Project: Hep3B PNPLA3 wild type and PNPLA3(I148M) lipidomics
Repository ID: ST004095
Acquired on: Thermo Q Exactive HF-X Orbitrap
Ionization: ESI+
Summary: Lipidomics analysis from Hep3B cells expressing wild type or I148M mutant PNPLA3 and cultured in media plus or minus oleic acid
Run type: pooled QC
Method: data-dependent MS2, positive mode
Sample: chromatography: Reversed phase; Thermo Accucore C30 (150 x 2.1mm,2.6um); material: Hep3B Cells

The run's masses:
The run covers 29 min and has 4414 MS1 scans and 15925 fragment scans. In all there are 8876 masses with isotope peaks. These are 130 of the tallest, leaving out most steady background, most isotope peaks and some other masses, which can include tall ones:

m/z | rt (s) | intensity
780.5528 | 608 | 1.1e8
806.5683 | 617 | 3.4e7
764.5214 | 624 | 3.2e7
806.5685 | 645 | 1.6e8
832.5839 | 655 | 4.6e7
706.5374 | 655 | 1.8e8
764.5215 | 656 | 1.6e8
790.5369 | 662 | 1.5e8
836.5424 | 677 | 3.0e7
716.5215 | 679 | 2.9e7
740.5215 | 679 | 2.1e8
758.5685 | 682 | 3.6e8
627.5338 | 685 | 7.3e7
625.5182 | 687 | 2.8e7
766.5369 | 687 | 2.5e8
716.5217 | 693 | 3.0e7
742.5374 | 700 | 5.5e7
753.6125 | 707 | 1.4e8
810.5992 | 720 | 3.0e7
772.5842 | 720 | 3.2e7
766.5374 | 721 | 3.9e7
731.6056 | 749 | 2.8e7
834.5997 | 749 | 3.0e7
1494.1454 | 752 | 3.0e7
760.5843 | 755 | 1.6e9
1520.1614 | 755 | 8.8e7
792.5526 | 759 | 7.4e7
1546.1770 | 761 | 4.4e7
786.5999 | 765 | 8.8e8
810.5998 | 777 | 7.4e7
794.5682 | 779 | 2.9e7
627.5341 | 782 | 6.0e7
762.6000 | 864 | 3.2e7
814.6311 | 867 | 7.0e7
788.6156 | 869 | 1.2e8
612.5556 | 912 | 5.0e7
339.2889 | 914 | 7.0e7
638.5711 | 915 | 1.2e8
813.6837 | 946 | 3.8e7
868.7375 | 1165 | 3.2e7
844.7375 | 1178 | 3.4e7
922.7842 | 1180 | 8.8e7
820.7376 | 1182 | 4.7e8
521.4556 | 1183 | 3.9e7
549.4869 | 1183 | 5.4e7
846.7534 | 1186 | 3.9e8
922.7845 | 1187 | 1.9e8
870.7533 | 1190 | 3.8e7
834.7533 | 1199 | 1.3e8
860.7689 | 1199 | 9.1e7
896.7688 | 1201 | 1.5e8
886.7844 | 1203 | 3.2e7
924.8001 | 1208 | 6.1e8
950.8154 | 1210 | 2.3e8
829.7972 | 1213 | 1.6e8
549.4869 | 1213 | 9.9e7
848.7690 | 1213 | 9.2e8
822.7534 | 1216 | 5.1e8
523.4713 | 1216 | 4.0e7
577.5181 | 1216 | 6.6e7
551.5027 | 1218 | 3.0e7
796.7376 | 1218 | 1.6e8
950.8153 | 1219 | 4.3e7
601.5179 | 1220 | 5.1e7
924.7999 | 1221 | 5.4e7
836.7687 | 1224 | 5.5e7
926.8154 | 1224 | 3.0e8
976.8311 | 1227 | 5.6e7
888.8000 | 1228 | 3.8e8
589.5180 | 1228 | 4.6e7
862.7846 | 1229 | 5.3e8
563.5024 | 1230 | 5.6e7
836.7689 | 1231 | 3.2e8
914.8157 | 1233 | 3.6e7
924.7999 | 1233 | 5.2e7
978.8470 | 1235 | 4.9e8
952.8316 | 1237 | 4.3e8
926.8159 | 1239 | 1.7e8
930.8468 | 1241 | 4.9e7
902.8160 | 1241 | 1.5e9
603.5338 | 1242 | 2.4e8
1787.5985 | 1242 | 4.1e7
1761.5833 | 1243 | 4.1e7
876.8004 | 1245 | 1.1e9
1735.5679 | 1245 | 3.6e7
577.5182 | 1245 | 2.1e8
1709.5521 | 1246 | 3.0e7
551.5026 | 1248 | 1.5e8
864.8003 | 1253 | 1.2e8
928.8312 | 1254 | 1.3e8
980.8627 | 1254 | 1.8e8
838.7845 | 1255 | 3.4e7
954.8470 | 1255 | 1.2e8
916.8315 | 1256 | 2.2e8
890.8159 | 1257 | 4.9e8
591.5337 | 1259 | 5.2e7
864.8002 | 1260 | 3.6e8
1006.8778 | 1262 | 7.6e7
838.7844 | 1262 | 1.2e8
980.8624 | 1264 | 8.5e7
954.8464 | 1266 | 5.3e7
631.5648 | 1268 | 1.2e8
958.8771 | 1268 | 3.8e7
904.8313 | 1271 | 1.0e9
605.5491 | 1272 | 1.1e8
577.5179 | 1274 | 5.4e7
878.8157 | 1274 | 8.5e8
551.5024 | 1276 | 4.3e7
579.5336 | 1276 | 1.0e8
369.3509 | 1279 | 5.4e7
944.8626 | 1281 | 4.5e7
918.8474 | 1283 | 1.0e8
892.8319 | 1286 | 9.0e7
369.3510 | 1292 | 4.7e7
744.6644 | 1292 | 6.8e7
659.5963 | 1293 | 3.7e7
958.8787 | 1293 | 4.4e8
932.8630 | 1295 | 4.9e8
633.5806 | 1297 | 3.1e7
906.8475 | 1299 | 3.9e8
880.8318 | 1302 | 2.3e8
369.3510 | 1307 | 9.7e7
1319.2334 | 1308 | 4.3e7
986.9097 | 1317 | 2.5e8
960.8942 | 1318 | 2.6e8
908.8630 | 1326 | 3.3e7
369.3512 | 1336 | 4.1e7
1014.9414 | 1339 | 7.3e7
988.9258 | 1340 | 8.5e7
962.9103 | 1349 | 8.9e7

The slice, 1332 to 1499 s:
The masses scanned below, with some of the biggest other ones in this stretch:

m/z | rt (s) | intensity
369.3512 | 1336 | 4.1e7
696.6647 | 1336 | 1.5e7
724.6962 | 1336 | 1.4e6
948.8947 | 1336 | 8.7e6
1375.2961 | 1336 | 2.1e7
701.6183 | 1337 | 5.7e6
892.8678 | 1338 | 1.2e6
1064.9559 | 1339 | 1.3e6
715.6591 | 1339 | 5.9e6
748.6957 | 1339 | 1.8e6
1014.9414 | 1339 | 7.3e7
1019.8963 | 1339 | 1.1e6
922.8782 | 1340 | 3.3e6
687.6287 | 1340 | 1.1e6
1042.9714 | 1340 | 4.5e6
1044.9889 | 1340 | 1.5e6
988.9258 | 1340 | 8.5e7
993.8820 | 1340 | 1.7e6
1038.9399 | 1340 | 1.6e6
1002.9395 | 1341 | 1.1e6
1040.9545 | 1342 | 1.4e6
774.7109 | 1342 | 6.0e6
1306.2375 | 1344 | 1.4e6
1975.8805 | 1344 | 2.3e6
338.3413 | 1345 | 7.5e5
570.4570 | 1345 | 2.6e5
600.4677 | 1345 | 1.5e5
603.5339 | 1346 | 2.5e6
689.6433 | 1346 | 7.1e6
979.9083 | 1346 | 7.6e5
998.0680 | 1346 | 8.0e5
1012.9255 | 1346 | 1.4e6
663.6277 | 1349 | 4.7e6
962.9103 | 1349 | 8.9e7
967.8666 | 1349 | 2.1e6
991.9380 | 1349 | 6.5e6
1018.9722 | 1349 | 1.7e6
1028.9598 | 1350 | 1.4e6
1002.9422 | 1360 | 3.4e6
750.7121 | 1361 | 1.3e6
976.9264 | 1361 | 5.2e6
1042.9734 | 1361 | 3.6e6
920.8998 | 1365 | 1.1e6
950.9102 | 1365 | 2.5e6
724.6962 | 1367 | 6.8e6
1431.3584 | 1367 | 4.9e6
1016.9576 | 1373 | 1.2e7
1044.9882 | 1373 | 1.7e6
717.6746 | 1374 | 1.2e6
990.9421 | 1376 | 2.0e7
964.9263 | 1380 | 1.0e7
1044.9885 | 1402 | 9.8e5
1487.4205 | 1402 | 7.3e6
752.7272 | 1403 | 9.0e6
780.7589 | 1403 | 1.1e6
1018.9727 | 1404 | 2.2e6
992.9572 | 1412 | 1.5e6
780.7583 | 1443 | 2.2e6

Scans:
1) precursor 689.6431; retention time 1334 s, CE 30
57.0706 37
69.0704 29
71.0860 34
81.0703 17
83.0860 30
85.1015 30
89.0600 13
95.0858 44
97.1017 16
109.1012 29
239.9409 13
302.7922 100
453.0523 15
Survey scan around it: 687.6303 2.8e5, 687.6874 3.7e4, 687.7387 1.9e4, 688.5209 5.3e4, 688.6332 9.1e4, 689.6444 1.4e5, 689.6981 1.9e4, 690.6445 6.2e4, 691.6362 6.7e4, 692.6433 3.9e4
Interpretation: Ion formula probably C45H85O4+. This scan alone may not settle the call. (p = 0.85).
Assigned peaks: 109.1012 C8H13+ | 97.1017 C7H13+ | 95.0858 C7H11+ | 85.1015 C6H13+ | 83.0860 C6H11+ | 81.0703 C6H9+ | 71.0860 C5H11+ | 69.0704 C5H9+ | 57.0706 C4H9+

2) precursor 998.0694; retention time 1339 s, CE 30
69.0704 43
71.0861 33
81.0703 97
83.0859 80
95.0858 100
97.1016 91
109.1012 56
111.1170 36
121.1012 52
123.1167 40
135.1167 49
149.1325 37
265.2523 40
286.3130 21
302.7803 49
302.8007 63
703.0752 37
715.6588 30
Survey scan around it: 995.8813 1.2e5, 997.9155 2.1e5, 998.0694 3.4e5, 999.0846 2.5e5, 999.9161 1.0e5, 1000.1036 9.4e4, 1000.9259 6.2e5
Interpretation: No formula scored well. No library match.

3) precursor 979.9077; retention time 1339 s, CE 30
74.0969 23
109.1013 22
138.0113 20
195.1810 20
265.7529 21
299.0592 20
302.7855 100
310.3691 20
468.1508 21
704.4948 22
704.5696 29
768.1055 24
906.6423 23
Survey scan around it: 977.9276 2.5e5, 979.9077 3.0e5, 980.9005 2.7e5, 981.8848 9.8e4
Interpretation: No formula scored well. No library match.

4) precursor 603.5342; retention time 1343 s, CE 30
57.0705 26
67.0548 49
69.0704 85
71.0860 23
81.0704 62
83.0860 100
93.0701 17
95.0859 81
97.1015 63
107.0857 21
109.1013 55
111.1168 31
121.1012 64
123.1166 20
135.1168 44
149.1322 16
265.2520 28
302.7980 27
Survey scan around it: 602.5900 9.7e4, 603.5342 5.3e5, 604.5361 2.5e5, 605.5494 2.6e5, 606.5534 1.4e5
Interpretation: The ion is C39H71O4+. (p = 1.00). Class: Glycerolipids.
Assigned peaks: 149.1322 C11H17+ | 135.1168 C10H15+ | 123.1166 C9H15+ | 121.1012 C9H13+ | 111.1168 C8H15+ | 109.1013 C8H13+ | 107.0857 C8H11+ | 97.1015 C7H13+ | 95.0859 C7H11+ | 93.0701 C7H9+ | 83.0860 C6H11+ | 81.0704 C6H9+ | 71.0860 C5H11+ | 69.0704 C5H9+ | 67.0548 C5H7+ | 57.0705 C4H9+

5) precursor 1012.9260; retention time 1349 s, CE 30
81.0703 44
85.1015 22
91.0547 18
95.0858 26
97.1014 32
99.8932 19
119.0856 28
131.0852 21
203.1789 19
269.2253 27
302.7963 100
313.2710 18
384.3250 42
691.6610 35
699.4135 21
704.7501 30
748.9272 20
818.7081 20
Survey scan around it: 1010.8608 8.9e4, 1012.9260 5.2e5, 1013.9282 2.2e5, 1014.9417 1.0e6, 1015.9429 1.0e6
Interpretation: Ion formula probably C65H122NO6+.

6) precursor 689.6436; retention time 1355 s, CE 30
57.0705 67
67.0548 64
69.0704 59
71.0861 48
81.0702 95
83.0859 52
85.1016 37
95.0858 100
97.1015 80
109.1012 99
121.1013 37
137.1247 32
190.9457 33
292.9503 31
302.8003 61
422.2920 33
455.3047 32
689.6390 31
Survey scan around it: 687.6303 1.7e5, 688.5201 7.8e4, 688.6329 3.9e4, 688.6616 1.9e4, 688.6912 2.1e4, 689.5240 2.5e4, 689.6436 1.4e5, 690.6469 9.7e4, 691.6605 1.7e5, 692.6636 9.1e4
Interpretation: Ion formula probably C45H85O4+.
Assigned peaks: 689.6390 C45H85O4+ (precursor) | 121.1013 C9H13+ | 109.1012 C8H13+ | 97.1015 C7H13+ | 95.0858 C7H11+ | 85.1016 C6H13+ | 83.0859 C6H11+ | 81.0702 C6H9+ | 71.0861 C5H11+ | 69.0704 C5H9+ | 67.0548 C5H7+ | 57.0705 C4H9+

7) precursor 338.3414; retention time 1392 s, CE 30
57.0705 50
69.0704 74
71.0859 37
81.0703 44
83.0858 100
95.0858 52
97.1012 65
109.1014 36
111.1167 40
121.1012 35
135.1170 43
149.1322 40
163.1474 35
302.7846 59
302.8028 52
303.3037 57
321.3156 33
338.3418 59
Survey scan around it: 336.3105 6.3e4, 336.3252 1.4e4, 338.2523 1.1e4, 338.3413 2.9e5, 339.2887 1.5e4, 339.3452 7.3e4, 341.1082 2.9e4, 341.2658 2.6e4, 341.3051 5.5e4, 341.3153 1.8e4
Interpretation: The ion is C22H44NO+. (p = 1.00). Class: Fatty Acyls.
Assigned peaks: 338.3418 C22H44NO+ (precursor) | 321.3156 C22H41O+ loss of NH3 | 149.1322 C11H17+ | 135.1170 C10H15+ | 121.1012 C9H13+ | 111.1167 C8H15+ | 109.1014 C8H13+ | 97.1012 C7H13+ | 95.0858 C7H11+ | 83.0858 C6H11+ | 81.0703 C6H9+ | 71.0859 C5H11+ | 69.0704 C5H9+ | 57.0705 C4H9+

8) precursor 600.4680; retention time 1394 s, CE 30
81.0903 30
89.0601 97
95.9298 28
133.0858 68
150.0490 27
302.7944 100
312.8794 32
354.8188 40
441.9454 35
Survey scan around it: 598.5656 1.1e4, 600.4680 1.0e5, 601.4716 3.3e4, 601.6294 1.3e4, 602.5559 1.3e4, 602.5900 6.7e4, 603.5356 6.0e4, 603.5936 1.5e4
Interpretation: Ion formula probably C30H66NO10+. Some main peaks are unassigned, so the spectrum may be mixed.

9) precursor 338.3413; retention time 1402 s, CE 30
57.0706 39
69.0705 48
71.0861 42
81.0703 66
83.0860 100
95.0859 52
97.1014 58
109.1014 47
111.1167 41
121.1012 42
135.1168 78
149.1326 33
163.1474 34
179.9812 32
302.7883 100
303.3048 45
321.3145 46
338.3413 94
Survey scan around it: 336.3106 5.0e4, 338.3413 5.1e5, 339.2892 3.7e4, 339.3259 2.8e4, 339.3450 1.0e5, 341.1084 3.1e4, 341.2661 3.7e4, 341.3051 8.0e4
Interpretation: The ion is C22H44NO+. (p = 1.00).
Assigned peaks: 338.3413 C22H44NO+ (precursor) | 303.3048 C22H39+ loss of H2O + NH3 | 149.1326 C11H17+ | 135.1168 C10H15+ | 121.1012 C9H13+ | 111.1167 C8H15+ | 109.1014 C8H13+ | 97.1014 C7H13+ | 95.0859 C7H11+ | 83.0860 C6H11+ | 81.0703 C6H9+ | 71.0861 C5H11+ | 69.0705 C5H9+ | 57.0706 C4H9+

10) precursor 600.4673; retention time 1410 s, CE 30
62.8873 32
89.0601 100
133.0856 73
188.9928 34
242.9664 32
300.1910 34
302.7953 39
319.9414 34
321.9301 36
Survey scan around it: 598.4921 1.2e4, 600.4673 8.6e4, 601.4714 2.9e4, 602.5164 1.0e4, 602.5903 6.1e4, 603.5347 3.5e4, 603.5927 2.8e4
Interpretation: [M+NH4]+ of C30H62O10; a weak lead is Polidocanol, CCCCCCCCCCCCOCCOCCOCCOCCOCCOCCOCCOCCOCCO or something close to it.

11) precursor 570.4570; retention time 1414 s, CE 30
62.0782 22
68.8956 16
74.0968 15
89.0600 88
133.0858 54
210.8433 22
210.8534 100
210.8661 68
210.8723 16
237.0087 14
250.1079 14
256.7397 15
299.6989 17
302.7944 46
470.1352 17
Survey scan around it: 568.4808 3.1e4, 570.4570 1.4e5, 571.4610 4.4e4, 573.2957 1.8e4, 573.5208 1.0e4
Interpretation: No formula scored well. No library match.

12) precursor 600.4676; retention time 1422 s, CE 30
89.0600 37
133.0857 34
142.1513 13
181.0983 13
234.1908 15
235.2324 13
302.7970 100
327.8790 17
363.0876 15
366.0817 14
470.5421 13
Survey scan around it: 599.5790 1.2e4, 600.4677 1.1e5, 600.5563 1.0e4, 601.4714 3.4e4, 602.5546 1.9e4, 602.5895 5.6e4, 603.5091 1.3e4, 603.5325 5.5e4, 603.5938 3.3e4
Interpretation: The ion is C30H66NO10+. Some main peaks are unassigned, so the spectrum may be mixed.

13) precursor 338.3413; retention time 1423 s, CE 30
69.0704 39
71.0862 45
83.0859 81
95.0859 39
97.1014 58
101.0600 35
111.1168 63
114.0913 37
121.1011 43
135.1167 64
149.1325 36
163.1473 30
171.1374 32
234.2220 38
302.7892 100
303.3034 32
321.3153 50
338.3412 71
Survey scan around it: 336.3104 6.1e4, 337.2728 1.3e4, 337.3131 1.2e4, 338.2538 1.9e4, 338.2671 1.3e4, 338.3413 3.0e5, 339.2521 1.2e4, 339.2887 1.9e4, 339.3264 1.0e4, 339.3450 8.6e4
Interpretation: The ion is C22H44NO+. (p = 0.96).
Assigned peaks: 338.3412 C22H44NO+ (precursor) | 321.3153 C22H41O+ loss of NH3 | 149.1325 C11H17+ | 135.1167 C10H15+ | 121.1011 C9H13+ | 114.0913 C6H12NO+ | 111.1168 C8H15+ | 97.1014 C7H13+ | 95.0859 C7H11+ | 83.0859 C6H11+ | 71.0862 C5H11+ | 69.0704 C5H9+

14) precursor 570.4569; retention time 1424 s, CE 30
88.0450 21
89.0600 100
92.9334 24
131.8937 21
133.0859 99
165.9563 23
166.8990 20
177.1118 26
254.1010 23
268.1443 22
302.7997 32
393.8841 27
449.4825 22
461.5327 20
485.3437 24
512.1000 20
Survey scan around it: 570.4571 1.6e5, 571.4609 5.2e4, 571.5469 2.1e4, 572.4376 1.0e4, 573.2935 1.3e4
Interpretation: Ion formula probably C29H64NO9+. The call may need more than this one scan.

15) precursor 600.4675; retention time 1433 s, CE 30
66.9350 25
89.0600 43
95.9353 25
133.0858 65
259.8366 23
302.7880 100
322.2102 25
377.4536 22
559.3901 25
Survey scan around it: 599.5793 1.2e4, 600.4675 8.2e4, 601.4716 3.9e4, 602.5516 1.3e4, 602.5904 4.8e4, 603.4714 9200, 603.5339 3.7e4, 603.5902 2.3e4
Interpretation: The ion is C30H66NO10+. Some main peaks are unassigned, so the spectrum may be mixed.

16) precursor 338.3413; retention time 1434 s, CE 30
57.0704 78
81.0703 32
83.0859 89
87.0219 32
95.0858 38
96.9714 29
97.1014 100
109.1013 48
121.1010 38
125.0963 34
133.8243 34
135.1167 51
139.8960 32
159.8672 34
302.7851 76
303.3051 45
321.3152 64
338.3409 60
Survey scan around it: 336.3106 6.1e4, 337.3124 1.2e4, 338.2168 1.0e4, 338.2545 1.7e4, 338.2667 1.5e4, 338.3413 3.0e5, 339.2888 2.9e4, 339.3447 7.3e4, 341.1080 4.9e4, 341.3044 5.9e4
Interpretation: Likely formula C22H43NO ([M+H]+, ion C22H44NO+). (p = 0.81).
Assigned peaks: 338.3409 C22H44NO+ (precursor) | 321.3152 C22H41O+ loss of NH3 | 303.3051 C22H39+ loss of H2O + NH3 | 135.1167 C10H15+ | 125.0963 C8H13O+ | 121.1010 C9H13+ | 109.1013 C8H13+ | 97.1014 C7H13+ | 95.0858 C7H11+ | 83.0859 C6H11+ | 81.0703 C6H9+ | 57.0704 C4H9+

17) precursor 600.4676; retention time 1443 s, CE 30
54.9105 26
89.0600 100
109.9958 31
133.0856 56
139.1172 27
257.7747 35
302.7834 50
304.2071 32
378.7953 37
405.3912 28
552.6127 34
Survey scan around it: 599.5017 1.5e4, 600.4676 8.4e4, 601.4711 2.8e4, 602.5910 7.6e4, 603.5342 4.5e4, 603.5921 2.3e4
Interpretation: [M+NH4]+ of C30H62O10; a weak lead is Polidocanol, CCCCCCCCCCCCOCCOCCOCCOCCOCCOCCOCCOCCOCCO or something close to it. Some main peaks are unassigned, so the spectrum may be mixed.

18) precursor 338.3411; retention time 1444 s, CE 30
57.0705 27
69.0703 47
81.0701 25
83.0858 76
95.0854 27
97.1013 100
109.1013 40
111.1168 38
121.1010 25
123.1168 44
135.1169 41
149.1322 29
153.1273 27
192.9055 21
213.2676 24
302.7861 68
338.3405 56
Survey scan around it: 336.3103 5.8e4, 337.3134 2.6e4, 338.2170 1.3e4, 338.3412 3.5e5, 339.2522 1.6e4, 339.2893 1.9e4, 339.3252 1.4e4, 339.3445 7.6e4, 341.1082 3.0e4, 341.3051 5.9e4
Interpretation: The ion is C22H44NO+. This scan alone may not settle the call. (p = 0.97).
Assigned peaks: 338.3405 C22H44NO+ (precursor) | 153.1273 C10H17O+ | 149.1322 C11H17+ | 135.1169 C10H15+ | 123.1168 C9H15+ | 121.1010 C9H13+ | 111.1168 C8H15+ | 109.1013 C8H13+ | 97.1013 C7H13+ | 95.0854 C7H11+ | 83.0858 C6H11+ | 81.0701 C6H9+ | 69.0703 C5H9+ | 57.0705 C4H9+

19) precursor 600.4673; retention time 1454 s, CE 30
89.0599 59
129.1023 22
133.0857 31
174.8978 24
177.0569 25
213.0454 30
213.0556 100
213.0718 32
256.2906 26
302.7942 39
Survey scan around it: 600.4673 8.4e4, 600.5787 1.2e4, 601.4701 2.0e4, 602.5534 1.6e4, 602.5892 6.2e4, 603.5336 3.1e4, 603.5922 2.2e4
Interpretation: The ion is C30H66NO10+.

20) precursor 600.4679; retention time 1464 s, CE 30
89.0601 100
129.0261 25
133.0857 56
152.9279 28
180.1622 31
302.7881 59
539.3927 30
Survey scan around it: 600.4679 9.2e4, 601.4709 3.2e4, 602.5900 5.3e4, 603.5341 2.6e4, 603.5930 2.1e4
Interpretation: [M+NH4]+ of C30H62O10; a weak lead is Polidocanol, CCCCCCCCCCCCOCCOCCOCCOCCOCCOCCOCCOCCOCCO or something close to it.

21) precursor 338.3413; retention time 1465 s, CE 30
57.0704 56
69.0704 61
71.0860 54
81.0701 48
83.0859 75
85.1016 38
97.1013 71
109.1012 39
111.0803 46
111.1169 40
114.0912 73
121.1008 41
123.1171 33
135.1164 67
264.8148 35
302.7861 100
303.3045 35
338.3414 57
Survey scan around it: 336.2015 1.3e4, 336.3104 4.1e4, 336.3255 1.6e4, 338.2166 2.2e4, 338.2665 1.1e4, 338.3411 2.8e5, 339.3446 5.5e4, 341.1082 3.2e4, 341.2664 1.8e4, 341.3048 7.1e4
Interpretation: The ion is C22H44NO+. (p = 1.00).
Assigned peaks: 338.3414 C22H44NO+ (precursor) | 303.3045 C22H39+ loss of H2O + NH3 | 135.1164 C10H15+ | 123.1171 C9H15+ | 121.1008 C9H13+ | 114.0912 C6H12NO+ | 111.1169 C8H15+ | 111.0803 C7H11O+ | 109.1012 C8H13+ | 97.1013 C7H13+ | 85.1016 C6H13+ | 83.0859 C6H11+ | 81.0701 C6H9+ | 71.0860 C5H11+ | 69.0704 C5H9+ | 57.0704 C4H9+

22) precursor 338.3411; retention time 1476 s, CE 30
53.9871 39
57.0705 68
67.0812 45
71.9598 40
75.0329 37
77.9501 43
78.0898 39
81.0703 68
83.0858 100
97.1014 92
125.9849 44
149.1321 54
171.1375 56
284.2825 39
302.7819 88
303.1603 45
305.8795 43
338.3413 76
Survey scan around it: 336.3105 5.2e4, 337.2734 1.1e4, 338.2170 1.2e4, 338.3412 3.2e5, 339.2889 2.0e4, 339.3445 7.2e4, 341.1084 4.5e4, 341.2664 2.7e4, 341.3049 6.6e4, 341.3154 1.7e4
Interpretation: The ion is C22H44NO+. This scan alone may not settle the call. Some main peaks are unassigned, so the spectrum may be mixed.

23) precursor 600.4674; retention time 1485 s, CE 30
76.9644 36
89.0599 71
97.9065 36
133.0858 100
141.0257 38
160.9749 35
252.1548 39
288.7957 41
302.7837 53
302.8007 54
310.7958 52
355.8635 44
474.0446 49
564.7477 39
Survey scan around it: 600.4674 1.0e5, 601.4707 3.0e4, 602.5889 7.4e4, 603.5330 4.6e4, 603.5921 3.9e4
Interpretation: Polidocanol, CCCCCCCCCCCCOCCOCCOCCOCCOCCOCCOCCOCCOCCO or a close isomer (C30H62O10, [M+NH4]+). Some main peaks are unassigned, so the spectrum may be mixed.

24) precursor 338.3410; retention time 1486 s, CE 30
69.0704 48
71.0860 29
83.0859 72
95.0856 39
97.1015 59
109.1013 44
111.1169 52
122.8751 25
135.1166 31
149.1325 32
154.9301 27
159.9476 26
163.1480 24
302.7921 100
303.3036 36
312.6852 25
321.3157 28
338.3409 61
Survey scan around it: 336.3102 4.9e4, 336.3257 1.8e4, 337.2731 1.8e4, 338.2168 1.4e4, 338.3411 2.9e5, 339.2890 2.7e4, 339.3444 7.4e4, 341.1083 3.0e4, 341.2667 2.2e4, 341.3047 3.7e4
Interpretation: The ion is C22H44NO+. (p = 0.93).
Assigned peaks: 338.3409 C22H44NO+ (precursor) | 321.3157 C22H41O+ loss of NH3 | 163.1480 C12H19+ | 149.1325 C11H17+ | 135.1166 C10H15+ | 111.1169 C8H15+ | 109.1013 C8H13+ | 97.1015 C7H13+ | 95.0856 C7H11+ | 83.0859 C6H11+ | 71.0860 C5H11+ | 69.0704 C5H9+

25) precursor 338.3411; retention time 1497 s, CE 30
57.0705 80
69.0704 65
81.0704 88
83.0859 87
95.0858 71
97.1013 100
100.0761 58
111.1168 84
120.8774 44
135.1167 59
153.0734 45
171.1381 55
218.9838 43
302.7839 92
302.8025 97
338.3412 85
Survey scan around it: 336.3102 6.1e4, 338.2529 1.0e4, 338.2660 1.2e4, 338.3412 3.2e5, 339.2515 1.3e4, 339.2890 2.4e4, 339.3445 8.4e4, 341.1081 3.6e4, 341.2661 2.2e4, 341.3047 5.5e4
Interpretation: The ion is C22H44NO+. (p = 0.93).
Assigned peaks: 338.3412 C22H44NO+ (precursor) | 135.1167 C10H15+ | 111.1168 C8H15+ | 100.0761 C5H10NO+ | 97.1013 C7H13+ | 95.0858 C7H11+ | 83.0859 C6H11+ | 81.0704 C6H9+ | 69.0704 C5H9+ | 57.0705 C4H9+

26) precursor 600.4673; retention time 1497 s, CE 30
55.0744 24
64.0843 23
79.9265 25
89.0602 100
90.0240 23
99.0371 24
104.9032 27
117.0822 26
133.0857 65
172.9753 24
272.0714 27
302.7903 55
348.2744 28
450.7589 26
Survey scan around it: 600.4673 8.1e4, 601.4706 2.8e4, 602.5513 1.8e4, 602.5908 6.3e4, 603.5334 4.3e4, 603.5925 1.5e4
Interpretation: Polidocanol, CCCCCCCCCCCCOCCOCCOCCOCCOCCOCCOCCOCCOCCO or a close isomer (C30H62O10, [M+NH4]+). Some main peaks are unassigned, so the spectrum may be mixed.

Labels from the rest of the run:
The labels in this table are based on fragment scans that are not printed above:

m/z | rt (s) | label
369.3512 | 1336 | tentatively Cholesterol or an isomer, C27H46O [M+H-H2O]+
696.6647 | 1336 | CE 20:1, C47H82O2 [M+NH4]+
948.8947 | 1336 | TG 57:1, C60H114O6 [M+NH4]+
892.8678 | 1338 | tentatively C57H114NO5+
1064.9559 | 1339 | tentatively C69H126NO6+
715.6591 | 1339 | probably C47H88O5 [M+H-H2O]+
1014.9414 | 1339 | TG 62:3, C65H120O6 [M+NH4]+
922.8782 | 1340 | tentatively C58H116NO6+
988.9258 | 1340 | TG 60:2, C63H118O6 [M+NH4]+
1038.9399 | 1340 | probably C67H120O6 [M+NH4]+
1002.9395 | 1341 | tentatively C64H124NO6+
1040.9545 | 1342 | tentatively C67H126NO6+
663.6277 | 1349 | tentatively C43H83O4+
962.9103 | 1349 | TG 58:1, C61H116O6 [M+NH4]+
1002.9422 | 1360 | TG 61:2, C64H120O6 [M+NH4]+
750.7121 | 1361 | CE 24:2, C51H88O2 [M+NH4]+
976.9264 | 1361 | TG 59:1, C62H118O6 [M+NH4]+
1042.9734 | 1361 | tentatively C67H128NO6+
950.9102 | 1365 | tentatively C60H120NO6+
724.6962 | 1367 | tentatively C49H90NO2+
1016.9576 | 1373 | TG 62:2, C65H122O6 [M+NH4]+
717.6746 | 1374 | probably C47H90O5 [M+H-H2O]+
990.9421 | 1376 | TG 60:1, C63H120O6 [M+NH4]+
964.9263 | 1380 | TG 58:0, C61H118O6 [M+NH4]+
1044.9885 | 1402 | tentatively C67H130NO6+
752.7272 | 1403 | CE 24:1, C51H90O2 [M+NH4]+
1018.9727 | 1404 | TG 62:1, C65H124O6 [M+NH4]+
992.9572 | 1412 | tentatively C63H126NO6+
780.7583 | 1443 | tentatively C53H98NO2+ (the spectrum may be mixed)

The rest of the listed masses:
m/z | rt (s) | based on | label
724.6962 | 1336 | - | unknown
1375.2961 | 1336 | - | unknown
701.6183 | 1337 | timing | probably [M+Na]+ of the molecule that gives 696.6647 (CE 20:1)
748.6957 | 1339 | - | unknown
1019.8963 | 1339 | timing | probably [M+Na]+ of the molecule that gives 1014.9414 (TG 62:3)
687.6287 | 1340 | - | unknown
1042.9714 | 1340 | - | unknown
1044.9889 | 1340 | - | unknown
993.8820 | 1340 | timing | probably [M+Na]+ of the molecule that gives 988.9258 (TG 60:2)
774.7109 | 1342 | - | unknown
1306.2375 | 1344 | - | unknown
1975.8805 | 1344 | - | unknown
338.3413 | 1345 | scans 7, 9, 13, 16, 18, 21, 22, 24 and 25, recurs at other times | probably C22H43NO [M+H]+ (perhaps background, or a peak's tail)
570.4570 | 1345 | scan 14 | tentatively C29H64NO9+
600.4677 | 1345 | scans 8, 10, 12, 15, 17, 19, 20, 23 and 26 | likely Polidocanol or an isomer, C30H62O10 [M+NH4]+ (the spectrum may be mixed), usually a lab contaminant
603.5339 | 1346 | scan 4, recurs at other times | C39H71O4+ (perhaps background, or a peak's tail)
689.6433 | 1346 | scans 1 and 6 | tentatively C45H85O4+
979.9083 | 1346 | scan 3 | unknown
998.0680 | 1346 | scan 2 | unknown
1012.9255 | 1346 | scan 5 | tentatively C65H122NO6+
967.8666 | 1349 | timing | probably [M+Na]+ of the molecule that gives 962.9103 (TG 58:1)
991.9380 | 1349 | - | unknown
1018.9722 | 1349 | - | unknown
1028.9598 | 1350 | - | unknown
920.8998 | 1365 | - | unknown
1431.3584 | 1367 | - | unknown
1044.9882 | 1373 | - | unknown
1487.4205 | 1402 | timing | probably [2M+NH4]+ of the molecule that gives 752.7272 (CE 24:1)
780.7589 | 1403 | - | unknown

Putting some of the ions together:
- At 1336 s, 2 masses probably come from one molecule, CE 20:1 (C47H82O2): 696.6647 [M+NH4]+ and 701.6183 [M+Na]+.
- At 1339 s, 2 masses probably come from one molecule, TG 62:3 (C65H120O6): 1014.9414 [M+NH4]+ and 1019.8963 [M+Na]+.
- At 1340 s, 2 masses probably come from one molecule, TG 60:2 (C63H118O6): 988.9258 [M+NH4]+ and 993.8820 [M+Na]+.
- At 1349 s, 2 masses probably come from one molecule, TG 58:1 (C61H116O6): 962.9103 [M+NH4]+ and 967.8666 [M+Na]+.
- At 1403 s, 2 masses probably come from one molecule, CE 24:1 (C51H90O2): 752.7272 [M+NH4]+ and 1487.4205 [2M+NH4]+.